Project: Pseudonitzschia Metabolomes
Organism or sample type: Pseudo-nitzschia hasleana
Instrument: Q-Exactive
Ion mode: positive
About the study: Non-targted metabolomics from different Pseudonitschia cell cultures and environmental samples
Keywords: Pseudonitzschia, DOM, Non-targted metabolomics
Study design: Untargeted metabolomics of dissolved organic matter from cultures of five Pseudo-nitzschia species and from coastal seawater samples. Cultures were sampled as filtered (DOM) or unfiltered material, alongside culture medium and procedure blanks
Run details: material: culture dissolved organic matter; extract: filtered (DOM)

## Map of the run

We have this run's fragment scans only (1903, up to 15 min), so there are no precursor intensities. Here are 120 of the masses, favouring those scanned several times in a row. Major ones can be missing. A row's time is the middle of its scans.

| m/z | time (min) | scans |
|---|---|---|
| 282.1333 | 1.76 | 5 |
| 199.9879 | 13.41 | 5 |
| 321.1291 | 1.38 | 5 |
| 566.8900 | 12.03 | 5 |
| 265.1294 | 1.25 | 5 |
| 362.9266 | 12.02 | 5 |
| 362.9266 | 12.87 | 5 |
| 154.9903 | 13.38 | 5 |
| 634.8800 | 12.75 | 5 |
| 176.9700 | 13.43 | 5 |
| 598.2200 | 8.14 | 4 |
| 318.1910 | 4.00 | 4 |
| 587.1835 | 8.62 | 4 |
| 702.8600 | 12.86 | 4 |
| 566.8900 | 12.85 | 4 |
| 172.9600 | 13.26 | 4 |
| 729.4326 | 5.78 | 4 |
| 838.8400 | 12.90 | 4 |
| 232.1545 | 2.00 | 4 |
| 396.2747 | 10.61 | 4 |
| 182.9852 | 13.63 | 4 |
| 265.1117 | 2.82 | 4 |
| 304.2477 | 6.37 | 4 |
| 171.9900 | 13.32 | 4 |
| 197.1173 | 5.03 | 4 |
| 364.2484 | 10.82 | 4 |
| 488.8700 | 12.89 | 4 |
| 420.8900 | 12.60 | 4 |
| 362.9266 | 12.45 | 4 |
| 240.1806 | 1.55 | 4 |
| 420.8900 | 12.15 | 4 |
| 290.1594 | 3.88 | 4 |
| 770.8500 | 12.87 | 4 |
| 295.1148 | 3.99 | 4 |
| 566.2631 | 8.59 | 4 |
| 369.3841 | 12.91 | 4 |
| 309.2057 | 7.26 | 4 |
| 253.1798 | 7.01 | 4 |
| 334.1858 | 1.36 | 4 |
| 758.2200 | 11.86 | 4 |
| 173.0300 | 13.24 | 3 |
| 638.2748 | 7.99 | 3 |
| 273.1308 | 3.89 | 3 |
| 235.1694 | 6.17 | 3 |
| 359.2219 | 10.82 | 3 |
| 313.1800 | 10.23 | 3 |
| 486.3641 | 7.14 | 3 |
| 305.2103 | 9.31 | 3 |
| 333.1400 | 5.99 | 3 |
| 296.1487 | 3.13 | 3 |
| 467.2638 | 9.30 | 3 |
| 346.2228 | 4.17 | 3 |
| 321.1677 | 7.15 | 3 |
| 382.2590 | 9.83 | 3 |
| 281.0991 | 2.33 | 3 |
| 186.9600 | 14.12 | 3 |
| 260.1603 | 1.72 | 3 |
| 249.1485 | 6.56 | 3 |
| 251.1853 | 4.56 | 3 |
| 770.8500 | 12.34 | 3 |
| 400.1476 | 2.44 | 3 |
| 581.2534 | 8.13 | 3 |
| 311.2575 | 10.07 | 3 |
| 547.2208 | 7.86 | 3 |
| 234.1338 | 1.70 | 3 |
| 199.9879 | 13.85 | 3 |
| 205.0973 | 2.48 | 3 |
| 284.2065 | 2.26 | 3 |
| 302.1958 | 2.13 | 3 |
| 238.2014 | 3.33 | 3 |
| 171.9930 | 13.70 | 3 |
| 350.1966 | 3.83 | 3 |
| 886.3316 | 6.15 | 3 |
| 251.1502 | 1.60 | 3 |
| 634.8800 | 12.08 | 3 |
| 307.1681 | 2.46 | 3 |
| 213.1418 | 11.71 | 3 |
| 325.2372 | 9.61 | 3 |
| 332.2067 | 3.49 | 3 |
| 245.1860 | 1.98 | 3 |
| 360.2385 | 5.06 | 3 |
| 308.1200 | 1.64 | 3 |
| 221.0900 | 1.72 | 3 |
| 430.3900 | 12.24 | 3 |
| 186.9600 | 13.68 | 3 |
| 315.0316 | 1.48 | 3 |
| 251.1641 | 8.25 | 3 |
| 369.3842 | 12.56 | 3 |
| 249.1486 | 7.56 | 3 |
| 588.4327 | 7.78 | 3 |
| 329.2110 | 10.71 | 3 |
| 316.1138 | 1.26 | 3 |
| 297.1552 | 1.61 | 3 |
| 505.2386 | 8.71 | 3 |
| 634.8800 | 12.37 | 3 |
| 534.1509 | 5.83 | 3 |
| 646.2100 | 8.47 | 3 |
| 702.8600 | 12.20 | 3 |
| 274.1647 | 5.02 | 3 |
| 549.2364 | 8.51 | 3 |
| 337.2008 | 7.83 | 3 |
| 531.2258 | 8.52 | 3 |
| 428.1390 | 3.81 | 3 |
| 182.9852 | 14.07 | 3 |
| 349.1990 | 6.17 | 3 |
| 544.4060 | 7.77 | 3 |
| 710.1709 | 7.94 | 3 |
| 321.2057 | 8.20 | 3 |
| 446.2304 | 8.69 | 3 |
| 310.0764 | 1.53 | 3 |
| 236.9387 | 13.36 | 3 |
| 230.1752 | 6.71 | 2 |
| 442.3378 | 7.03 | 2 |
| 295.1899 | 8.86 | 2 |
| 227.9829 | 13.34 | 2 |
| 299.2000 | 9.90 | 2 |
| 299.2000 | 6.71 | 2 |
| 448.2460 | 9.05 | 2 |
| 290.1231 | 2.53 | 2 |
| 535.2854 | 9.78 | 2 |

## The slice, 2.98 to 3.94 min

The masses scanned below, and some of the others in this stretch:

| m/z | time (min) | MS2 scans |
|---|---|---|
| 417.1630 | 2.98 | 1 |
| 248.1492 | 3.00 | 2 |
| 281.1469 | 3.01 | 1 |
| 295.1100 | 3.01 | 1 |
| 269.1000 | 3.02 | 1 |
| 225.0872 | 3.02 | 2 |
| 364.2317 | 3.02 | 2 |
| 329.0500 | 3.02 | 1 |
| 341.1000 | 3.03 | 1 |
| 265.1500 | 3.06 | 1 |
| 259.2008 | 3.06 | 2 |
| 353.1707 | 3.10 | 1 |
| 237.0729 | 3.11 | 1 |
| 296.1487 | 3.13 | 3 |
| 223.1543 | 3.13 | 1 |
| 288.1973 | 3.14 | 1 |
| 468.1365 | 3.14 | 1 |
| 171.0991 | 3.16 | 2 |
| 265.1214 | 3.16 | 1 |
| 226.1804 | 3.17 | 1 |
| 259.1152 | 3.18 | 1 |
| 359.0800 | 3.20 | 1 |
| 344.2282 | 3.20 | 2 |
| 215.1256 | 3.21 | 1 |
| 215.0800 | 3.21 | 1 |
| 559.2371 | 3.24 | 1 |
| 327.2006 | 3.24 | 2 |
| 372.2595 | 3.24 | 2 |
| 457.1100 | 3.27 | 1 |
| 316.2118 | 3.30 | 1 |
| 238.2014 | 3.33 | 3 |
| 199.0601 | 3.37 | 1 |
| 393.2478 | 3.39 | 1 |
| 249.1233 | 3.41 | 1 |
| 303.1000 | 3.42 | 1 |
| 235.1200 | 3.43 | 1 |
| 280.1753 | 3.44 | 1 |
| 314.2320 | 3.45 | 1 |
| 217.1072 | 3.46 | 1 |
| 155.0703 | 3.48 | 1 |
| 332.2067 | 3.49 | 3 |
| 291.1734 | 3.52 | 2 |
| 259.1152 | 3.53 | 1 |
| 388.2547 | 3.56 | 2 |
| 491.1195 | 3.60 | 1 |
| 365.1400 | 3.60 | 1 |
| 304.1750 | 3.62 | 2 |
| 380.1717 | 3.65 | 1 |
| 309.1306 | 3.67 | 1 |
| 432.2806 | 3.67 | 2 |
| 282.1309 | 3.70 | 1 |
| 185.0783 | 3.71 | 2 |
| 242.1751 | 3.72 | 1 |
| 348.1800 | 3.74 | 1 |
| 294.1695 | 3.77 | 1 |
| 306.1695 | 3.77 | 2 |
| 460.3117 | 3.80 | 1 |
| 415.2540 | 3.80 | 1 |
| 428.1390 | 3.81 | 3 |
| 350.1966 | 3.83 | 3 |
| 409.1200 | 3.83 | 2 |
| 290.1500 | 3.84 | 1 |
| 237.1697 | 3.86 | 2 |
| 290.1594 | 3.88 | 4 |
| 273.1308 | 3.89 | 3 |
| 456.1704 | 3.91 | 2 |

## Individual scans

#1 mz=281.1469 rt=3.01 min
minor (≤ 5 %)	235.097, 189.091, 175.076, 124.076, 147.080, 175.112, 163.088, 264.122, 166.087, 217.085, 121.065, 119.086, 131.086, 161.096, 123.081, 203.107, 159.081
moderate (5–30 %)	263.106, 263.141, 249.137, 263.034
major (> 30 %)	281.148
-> Ion formula C12H22N2NaO4+; adduct and structure open. Another ion of the same compound would help confirm this.

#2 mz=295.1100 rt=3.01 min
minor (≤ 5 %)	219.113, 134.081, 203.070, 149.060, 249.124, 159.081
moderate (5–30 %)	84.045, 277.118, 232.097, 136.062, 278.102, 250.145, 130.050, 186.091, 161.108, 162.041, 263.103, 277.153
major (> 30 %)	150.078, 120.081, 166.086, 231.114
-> By mass alone: 166.086 C9H12NO2+, 162.041 C6H4N5O+, 161.108 C10H13N2+, 150.078 C6H8N5+, 136.062 C5H6N5+, 130.050 C5H8NO3+, 120.081 C8H10N+, 84.045 C4H6NO+. No formula scored well. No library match.

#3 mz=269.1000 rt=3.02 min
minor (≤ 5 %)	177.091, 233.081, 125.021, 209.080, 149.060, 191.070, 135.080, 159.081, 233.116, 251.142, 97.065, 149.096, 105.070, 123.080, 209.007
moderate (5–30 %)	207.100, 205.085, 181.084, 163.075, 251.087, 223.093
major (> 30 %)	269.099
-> C11H18NaO6+; most likely C11H18O6 as [M+Na]+. No structure assigned. Estimated probability 0.85.
Assigned peaks:
- 97.065 = C6H9O+
- 105.070 = C8H9+
- 123.080 = C8H11O+
- 125.021 = C4H6NaO3+
- 135.080 = C9H11O+
- 149.060 = C9H9O2+
- 149.096 = C10H13O+
- 163.075 = C10H11O2+
- 177.091 = C11H13O2+
- 181.084 = C8H14NaO3+
- 191.070 = C11H11O3+
- 207.100 = C10H16NaO3+
- 209.080 = C11H13O4+
- 223.093 = C10H16NaO4+
- 269.099 = C11H18NaO6+ precursor

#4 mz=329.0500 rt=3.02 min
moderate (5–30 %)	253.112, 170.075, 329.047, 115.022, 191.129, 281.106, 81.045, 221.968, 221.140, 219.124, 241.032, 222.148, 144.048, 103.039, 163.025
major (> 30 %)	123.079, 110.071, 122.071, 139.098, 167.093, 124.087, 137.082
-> By mass alone: 124.087 C6H10N3+, 122.071 C6H8N3+, 110.071 C5H8N3+, 103.039 C4H7O3+, 81.045 C4H5N2+. No formula scored well. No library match.

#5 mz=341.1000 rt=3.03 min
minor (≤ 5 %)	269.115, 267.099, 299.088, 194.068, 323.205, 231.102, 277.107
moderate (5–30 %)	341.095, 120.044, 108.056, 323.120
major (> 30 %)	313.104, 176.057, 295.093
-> Tentatively Nc1nc2ncc(CN(C=O)c3ccc(C(=O)O)cc3)nc2c(=O)[nH]1 (C15H12N6O4, [M+H]+). Estimated probability 0.55.
Possible structures for C15H12N6O4 [M+H]+ (probability):
- Nc1nc2ncc(CN(C=O)c3ccc(C(=O)O)cc3)nc2c(=O)[nH]1, p=55%
- Nc1nc2ncc(CNc3ccc(C(=O)C(=O)O)cc3)nc2c(=O)[nH]1, p=5%
- other, p=40%
Assigned peaks:
- 108.056 = C5H6N3+
- 120.044 = C7H6NO+
- 176.057 = C7H6N5O+
- 267.099 = C13H11N6O+
- 269.115 = C13H13N6O+
- 295.093 = C14H11N6O2+
- 313.104 = C14H13N6O3+

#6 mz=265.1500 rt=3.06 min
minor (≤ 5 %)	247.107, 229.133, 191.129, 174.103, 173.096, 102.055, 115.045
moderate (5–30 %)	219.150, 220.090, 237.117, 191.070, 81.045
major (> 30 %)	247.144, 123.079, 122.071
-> By mass alone: 122.071 C6H8N3+, 81.045 C4H5N2+. No formula scored well. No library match.

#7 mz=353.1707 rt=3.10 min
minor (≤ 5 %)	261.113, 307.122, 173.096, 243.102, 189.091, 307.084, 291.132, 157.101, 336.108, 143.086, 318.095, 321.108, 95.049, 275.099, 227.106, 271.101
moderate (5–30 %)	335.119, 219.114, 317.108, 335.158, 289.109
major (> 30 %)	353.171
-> Tentative composition C17H25N2O6+. A better scan would help confirm this.

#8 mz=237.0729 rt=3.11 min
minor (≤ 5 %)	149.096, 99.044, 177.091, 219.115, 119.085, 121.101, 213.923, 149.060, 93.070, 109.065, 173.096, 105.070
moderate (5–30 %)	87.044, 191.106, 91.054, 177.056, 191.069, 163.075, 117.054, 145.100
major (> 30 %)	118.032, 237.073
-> Ion formula C10H14NaO5+; adduct and structure open. Another ion of the same compound would help confirm this.

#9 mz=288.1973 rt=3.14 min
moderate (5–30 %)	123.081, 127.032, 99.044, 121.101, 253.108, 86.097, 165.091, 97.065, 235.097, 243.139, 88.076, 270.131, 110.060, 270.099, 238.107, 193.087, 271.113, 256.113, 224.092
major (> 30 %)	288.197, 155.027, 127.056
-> Mass differences fit C2H7N to 243.139. By mass alone: 123.081 C8H11O+, 121.101 C9H13+, 110.060 C6H8NO+, 99.044 C5H7O2+, 97.065 C6H9O+, 88.076 C4H10NO+, 86.097 C5H12N+. No formula scored well. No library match.

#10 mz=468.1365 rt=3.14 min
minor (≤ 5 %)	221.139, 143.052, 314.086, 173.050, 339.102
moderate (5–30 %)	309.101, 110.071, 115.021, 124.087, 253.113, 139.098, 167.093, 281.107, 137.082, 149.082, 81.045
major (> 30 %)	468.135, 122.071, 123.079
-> By mass alone: 167.093 C7H11N4O+, 149.082 C7H9N4+, 139.098 C6H11N4+, 137.082 C6H9N4+, 124.087 C6H10N3+, 122.071 C6H8N3+, 110.071 C5H8N3+, 81.045 C4H5N2+. No formula scored well. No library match.

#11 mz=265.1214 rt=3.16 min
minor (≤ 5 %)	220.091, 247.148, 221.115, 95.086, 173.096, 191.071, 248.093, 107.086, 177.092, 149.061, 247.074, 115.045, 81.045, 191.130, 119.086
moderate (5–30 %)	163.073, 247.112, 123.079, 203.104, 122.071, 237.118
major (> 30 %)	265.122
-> Mass differences fit H2O to 247.112. By mass alone: 122.071 C6H8N3+, 95.086 C7H11+. No formula scored well. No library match.

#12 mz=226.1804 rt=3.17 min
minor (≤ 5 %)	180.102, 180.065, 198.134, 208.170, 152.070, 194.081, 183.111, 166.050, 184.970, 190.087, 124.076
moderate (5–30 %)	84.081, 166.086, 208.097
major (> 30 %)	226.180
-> Tentative composition C13H24NO2+. The call may need more than this one scan.

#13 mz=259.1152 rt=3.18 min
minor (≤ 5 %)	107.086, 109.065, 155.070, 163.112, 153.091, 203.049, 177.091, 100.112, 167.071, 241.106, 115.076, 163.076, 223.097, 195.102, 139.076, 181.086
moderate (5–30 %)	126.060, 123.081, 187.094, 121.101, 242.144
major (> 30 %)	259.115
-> Tentative composition C10H20NaO6+. Another ion of the same compound would help confirm this. Estimated probability 0.81.
Assigned peaks:
- 107.086 = C8H11+
- 109.065 = C7H9O+
- 115.076 = C6H11O2+
- 121.101 = C9H13+
- 123.081 = C8H11O+
- 139.076 = C8H11O2+
- 153.091 = C9H13O2+
- 155.070 = C8H11O3+
- 163.076 = C10H11O2+
- 167.071 = C9H11O3+
- 181.086 = C10H13O3+
- 187.094 = C7H16NaO4+
- 259.115 = C10H20NaO6+ precursor

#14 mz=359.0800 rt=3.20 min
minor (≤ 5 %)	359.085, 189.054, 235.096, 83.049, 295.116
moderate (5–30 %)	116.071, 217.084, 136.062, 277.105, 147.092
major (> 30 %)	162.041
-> By mass alone: 147.092 C9H11N2+, 136.062 C5H6N5+, 116.071 C5H10NO2+. No formula scored well. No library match.

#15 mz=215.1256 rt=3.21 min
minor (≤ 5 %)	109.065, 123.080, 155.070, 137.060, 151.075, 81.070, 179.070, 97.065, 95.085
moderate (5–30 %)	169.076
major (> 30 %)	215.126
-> Ion formula C9H20NaO4+; adduct and structure open. Another ion of the same compound would help confirm this.

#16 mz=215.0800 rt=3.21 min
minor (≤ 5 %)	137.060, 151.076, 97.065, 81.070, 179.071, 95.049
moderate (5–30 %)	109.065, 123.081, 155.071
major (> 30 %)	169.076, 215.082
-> C12H11N2O2+; most likely C12H10N2O2 as [M+H]+. No structure assigned. Estimated probability 0.83.
Assigned peaks:
- 169.076 = C11H9N2+
- 215.082 = C12H11N2O2+ precursor

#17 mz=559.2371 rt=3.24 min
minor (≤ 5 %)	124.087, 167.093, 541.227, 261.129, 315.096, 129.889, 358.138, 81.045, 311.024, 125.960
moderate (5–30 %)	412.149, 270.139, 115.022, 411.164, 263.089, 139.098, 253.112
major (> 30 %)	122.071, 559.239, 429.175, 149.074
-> C23H39N6O6S2+; most likely C23H38N6O6S2 as [M+H]+. No structure assigned. Estimated probability 0.81.
Possible structures for C23H38N6O6S2 [M+H]+ (probability):
- CC(=C(CCO)SSCCNC(=O)CCNC(=O)C(O)C(C)(C)CO)N(C=O)Cc1cnc(C)nc1N (in silico), p=10%
- other, p=90%
Assigned peaks:
- 115.022 = C5H7OS+
- 122.071 = C6H8N3+
- 124.087 = C6H10N3+
- 139.098 = C6H11N4+
- 149.074 = C5H13N2OS+
- 167.093 = C7H11N4O+
- 253.112 = C11H17N4OS+
- 270.139 = C11H20N5OS+
- 411.164 = C17H27N6O2S2+
- 429.175 = C17H29N6O3S2+
- 541.227 = C23H37N6O5S2+
- 559.239 = C23H39N6O6S2+ precursor

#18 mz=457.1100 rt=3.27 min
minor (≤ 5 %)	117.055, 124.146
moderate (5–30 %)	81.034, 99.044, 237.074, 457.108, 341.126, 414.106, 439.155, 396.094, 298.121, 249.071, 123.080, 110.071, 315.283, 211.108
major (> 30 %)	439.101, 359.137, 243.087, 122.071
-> [M+H]+ of C17H21N4O9P, probably flavin mononucleotide, Cc1cc2nc3c(O)nc(=O)nc-3n(CC(O)C(O)C(O)COP(=O)(O)O)c2cc1C. Estimated probability 0.84. Likely class: Pteridines and derivatives.
Possible structures for C17H21N4O9P [M+H]+ (probability):
- flavin mononucleotide, Cc1cc2nc3c(O)nc(=O)nc-3n(CC(O)C(O)C(O)COP(=O)(O)O)c2cc1C, p=84%
- Cc1cc2nc3c(=O)[nH]c(=O)nc-3n(CC(O)C(OP(=O)(O)O)C(O)CO)c2cc1C, p=3%
- other, p=13%
Assigned peaks:
- 81.034 = C5H5O+
- 99.044 = C5H7O2+
- 110.071 = C5H8N3+
- 117.055 = C5H9O3+
- 122.071 = C6H8N3+
- 211.108 = C10H15N2O3+
- 237.074 = C6H14N4O4P+
- 243.087 = C11H15O6+
- 298.121 = C14H21NO4P+
- 341.126 = C15H22N2O5P+
- 414.106 = C16H21N3O8P+
- 439.101 = C17H20N4O8P+
- 457.108 = C17H22N4O9P+ precursor

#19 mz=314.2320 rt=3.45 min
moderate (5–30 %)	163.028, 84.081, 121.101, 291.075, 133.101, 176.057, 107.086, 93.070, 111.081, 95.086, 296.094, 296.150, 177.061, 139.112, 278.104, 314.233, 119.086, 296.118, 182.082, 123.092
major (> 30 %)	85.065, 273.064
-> Tentative composition C17H32NO4+. Estimated probability 0.77.
Assigned peaks:
- 85.065 = C5H9O+
- 93.070 = C7H9+
- 95.086 = C7H11+
- 107.086 = C8H11+
- 111.081 = C7H11O+
- 119.086 = C9H11+
- 121.101 = C9H13+
- 133.101 = C10H13+
- 139.112 = C9H15O+
- 314.233 = C17H32NO4+ precursor

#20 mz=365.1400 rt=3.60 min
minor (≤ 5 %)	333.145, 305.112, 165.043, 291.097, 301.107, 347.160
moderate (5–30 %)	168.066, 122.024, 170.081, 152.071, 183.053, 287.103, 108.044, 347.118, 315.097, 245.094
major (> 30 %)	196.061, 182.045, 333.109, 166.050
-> By mass alone: 152.071 C8H10NO2+, 108.044 C6H6NO+. No formula scored well. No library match.

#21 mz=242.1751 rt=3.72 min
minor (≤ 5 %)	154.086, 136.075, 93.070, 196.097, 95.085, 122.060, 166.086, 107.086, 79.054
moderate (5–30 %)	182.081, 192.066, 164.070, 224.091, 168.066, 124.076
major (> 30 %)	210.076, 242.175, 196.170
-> Tentative composition C13H24NO3+. Much of the strong signal is not assigned to this ion.

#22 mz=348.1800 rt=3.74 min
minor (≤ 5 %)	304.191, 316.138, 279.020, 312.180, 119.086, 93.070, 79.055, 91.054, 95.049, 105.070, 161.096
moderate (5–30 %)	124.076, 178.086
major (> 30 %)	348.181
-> Tentative composition C19H26NO5+. Estimated probability 0.65.
Assigned peaks:
- 79.055 = C6H7+
- 91.054 = C7H7+
- 93.070 = C7H9+
- 95.049 = C6H7O+
- 105.070 = C8H9+
- 119.086 = C9H11+
- 124.076 = C7H10NO+
- 161.096 = C11H13O+
- 178.086 = C10H12NO2+
- 304.191 = C18H26NO3+
- 348.181 = C19H26NO5+ precursor

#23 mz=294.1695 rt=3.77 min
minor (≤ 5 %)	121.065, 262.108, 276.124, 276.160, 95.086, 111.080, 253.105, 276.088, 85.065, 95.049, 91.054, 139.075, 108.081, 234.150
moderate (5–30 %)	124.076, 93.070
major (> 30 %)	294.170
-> Tentative composition C16H24NO4+. Estimated probability 0.65.
Assigned peaks:
- 85.065 = C5H9O+
- 93.070 = C7H9+
- 95.086 = C7H11+
- 111.080 = C7H11O+
- 121.065 = C8H9O+
- 124.076 = C7H10NO+
- 276.160 = C16H22NO3+
- 294.170 = C16H24NO4+ precursor

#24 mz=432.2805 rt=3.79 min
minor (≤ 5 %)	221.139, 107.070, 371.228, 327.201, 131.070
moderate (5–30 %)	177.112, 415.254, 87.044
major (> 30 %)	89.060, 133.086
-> [M+NH4]+ of C18H38O10, probably Nonaethylene glycol, OCCOCCOCCOCCOCCOCCOCCOCCOCCO. Estimated probability 0.88. Likely class: Organooxygen compounds.
Possible structures for C18H38O10 [M+NH4]+ (probability):
- Nonaethylene glycol, OCCOCCOCCOCCOCCOCCOCCOCCOCCO, p=88%
- other, p=12%
Assigned peaks:
- 87.044 = C4H7O2+
- 89.060 = C4H9O2+
- 133.086 = C6H13O3+
- 177.112 = C8H17O4+
- 415.254 = C18H39O10+

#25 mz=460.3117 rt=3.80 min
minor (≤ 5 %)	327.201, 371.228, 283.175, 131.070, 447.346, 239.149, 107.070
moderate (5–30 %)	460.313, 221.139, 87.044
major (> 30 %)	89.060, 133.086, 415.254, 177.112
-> Tentatively PEG-10EO, CCOCCOCCOCCOCCOCCOCCOCCOCCOCCO (C20H42O10, [M+NH4]+). Estimated probability 0.55. Likely class: Organooxygen compounds.
Possible structures for C20H42O10 [M+NH4]+ (probability):
- PEG-10EO, CCOCCOCCOCCOCCOCCOCCOCCOCCOCCO, p=55%
- other, p=45%
Assigned peaks:
- 87.044 = C4H7O2+
- 89.060 = C4H9O2+
- 133.086 = C6H13O3+
- 177.112 = C8H17O4+
- 221.139 = C10H21O5+
- 327.201 = C14H31O8+
- 371.228 = C16H35O9+
- 415.254 = C18H39O10+
- 460.313 = C20H46NO10+ precursor

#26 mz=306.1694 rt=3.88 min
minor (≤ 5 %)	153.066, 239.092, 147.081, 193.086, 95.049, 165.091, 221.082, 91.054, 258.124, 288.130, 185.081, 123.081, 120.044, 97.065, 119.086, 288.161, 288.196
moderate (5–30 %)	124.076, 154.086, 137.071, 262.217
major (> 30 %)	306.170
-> Tentative composition C17H24NO4+. A better scan would help confirm this. Estimated probability 0.51.
Assigned peaks:
- 91.054 = C7H7+
- 95.049 = C6H7O+
- 97.065 = C6H9O+
- 119.086 = C9H11+
- 120.044 = C7H6NO+
- 123.081 = C8H11O+
- 124.076 = C7H10NO+
- 147.081 = C10H11O+
- 154.086 = C8H12NO2+
- 165.091 = C10H13O2+
- 185.081 = C9H13O4+
- 193.086 = C11H13O3+
- 221.082 = C12H13O4+
- 306.170 = C17H24NO4+ precursor

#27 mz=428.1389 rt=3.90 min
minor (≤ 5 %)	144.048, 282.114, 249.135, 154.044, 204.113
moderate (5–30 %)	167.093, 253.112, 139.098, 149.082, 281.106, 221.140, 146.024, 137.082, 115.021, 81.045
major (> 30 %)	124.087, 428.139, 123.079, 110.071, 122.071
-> Candidate ion formulas, none certain: C20H22N5O4S+, score 0.68. If right, neutral C20H21N5O4S, [M+H]+. If C20H22N5O4S+: assigned product ions: 281.106 C12H17N4O2S+, 253.112 C11H17N4OS+, 167.093 C7H11N4O+, 149.082 C7H9N4+, 139.098 C6H11N4+, 137.082 C6H9N4+, 124.087 C6H10N3+, 122.071 C6H8N3+, 115.021 C5H7OS+, 110.071 C5H8N3+, 81.045 C4H5N2+. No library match.

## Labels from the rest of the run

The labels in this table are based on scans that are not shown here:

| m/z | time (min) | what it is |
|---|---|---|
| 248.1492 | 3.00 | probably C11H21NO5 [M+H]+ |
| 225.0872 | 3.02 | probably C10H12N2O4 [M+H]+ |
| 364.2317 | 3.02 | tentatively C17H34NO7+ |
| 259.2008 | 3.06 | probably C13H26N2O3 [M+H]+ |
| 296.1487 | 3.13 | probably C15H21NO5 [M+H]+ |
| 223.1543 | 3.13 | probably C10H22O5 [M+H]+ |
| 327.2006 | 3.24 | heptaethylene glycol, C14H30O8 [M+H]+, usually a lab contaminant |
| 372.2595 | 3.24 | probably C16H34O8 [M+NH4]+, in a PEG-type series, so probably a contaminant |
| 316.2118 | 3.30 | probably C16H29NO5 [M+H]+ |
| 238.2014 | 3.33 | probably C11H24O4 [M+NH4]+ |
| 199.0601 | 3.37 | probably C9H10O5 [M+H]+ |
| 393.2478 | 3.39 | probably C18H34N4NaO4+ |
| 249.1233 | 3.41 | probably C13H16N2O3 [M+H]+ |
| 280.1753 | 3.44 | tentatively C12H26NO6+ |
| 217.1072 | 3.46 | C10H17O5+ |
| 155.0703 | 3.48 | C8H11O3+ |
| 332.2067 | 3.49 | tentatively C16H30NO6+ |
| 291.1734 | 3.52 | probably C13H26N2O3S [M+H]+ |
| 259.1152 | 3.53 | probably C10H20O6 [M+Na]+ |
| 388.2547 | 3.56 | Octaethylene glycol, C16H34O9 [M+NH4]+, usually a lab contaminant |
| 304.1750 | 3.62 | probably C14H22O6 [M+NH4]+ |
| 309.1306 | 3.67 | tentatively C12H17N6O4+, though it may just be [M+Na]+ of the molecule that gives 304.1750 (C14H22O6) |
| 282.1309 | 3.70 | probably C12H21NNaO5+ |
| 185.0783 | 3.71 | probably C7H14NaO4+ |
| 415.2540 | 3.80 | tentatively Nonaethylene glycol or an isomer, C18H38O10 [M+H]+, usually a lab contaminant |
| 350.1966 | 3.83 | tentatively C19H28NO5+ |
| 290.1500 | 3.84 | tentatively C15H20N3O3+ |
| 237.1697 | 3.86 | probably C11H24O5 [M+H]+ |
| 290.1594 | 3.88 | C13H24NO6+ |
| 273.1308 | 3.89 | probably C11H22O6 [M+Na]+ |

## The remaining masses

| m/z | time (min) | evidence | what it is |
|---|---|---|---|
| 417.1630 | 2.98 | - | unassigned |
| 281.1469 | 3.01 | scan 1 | probably C12H22N2NaO4+ |
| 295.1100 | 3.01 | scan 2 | unassigned |
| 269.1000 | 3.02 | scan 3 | probably C11H18O6 [M+Na]+ |
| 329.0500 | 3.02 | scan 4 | unassigned |
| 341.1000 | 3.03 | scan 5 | tentatively Nc1nc2ncc(CN(C=O)c3ccc(C(=O)O)cc3)nc2c(=O)[nH]1, C15H12N6O4 [M+H]+ |
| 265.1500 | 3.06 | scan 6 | unassigned |
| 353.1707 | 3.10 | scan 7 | tentatively C17H25N2O6+ |
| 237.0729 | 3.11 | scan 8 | probably C10H14NaO5+ |
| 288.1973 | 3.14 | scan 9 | unassigned |
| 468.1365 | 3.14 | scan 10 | unassigned |
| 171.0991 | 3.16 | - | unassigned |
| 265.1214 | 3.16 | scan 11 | unassigned |
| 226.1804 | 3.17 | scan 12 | tentatively C13H24NO2+ |
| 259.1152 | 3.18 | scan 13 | tentatively C10H20NaO6+ |
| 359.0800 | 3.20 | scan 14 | unassigned |
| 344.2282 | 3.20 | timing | probably [M+NH4]+ of the molecule that gives 327.2006 (heptaethylene glycol), usually a lab contaminant |
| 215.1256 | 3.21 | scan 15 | probably C9H20NaO4+ |
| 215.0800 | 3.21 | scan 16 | probably C12H10N2O2 [M+H]+ |
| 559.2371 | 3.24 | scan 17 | probably C23H38N6O6S2 [M+H]+ |
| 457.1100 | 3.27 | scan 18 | likely flavin mononucleotide, C17H21N4O9P [M+H]+ |
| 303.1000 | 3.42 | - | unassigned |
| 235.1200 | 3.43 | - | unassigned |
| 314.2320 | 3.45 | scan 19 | tentatively C17H32NO4+ |
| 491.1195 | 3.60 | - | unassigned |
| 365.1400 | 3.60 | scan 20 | unassigned |
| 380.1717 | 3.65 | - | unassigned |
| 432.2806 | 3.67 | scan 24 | likely Nonaethylene glycol, C18H38O10 [M+NH4]+, usually a lab contaminant |
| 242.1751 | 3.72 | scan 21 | tentatively C13H24NO3+ (the spectrum may be mixed) |
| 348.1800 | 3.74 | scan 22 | tentatively C19H26NO5+ |
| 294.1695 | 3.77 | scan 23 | tentatively C16H24NO4+ |
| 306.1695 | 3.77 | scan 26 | tentatively C17H24NO4+ |
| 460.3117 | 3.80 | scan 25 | tentatively PEG-10EO, C20H42O10 [M+NH4]+, usually a lab contaminant |
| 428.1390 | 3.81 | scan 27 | unassigned |
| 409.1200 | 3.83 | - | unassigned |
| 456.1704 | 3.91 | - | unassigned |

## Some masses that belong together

- At 3.24 min, 2 masses probably come from one molecule, heptaethylene glycol (C14H30O8), usually a lab contaminant: 327.2006 [M+H]+ and 344.2282 [M+NH4]+.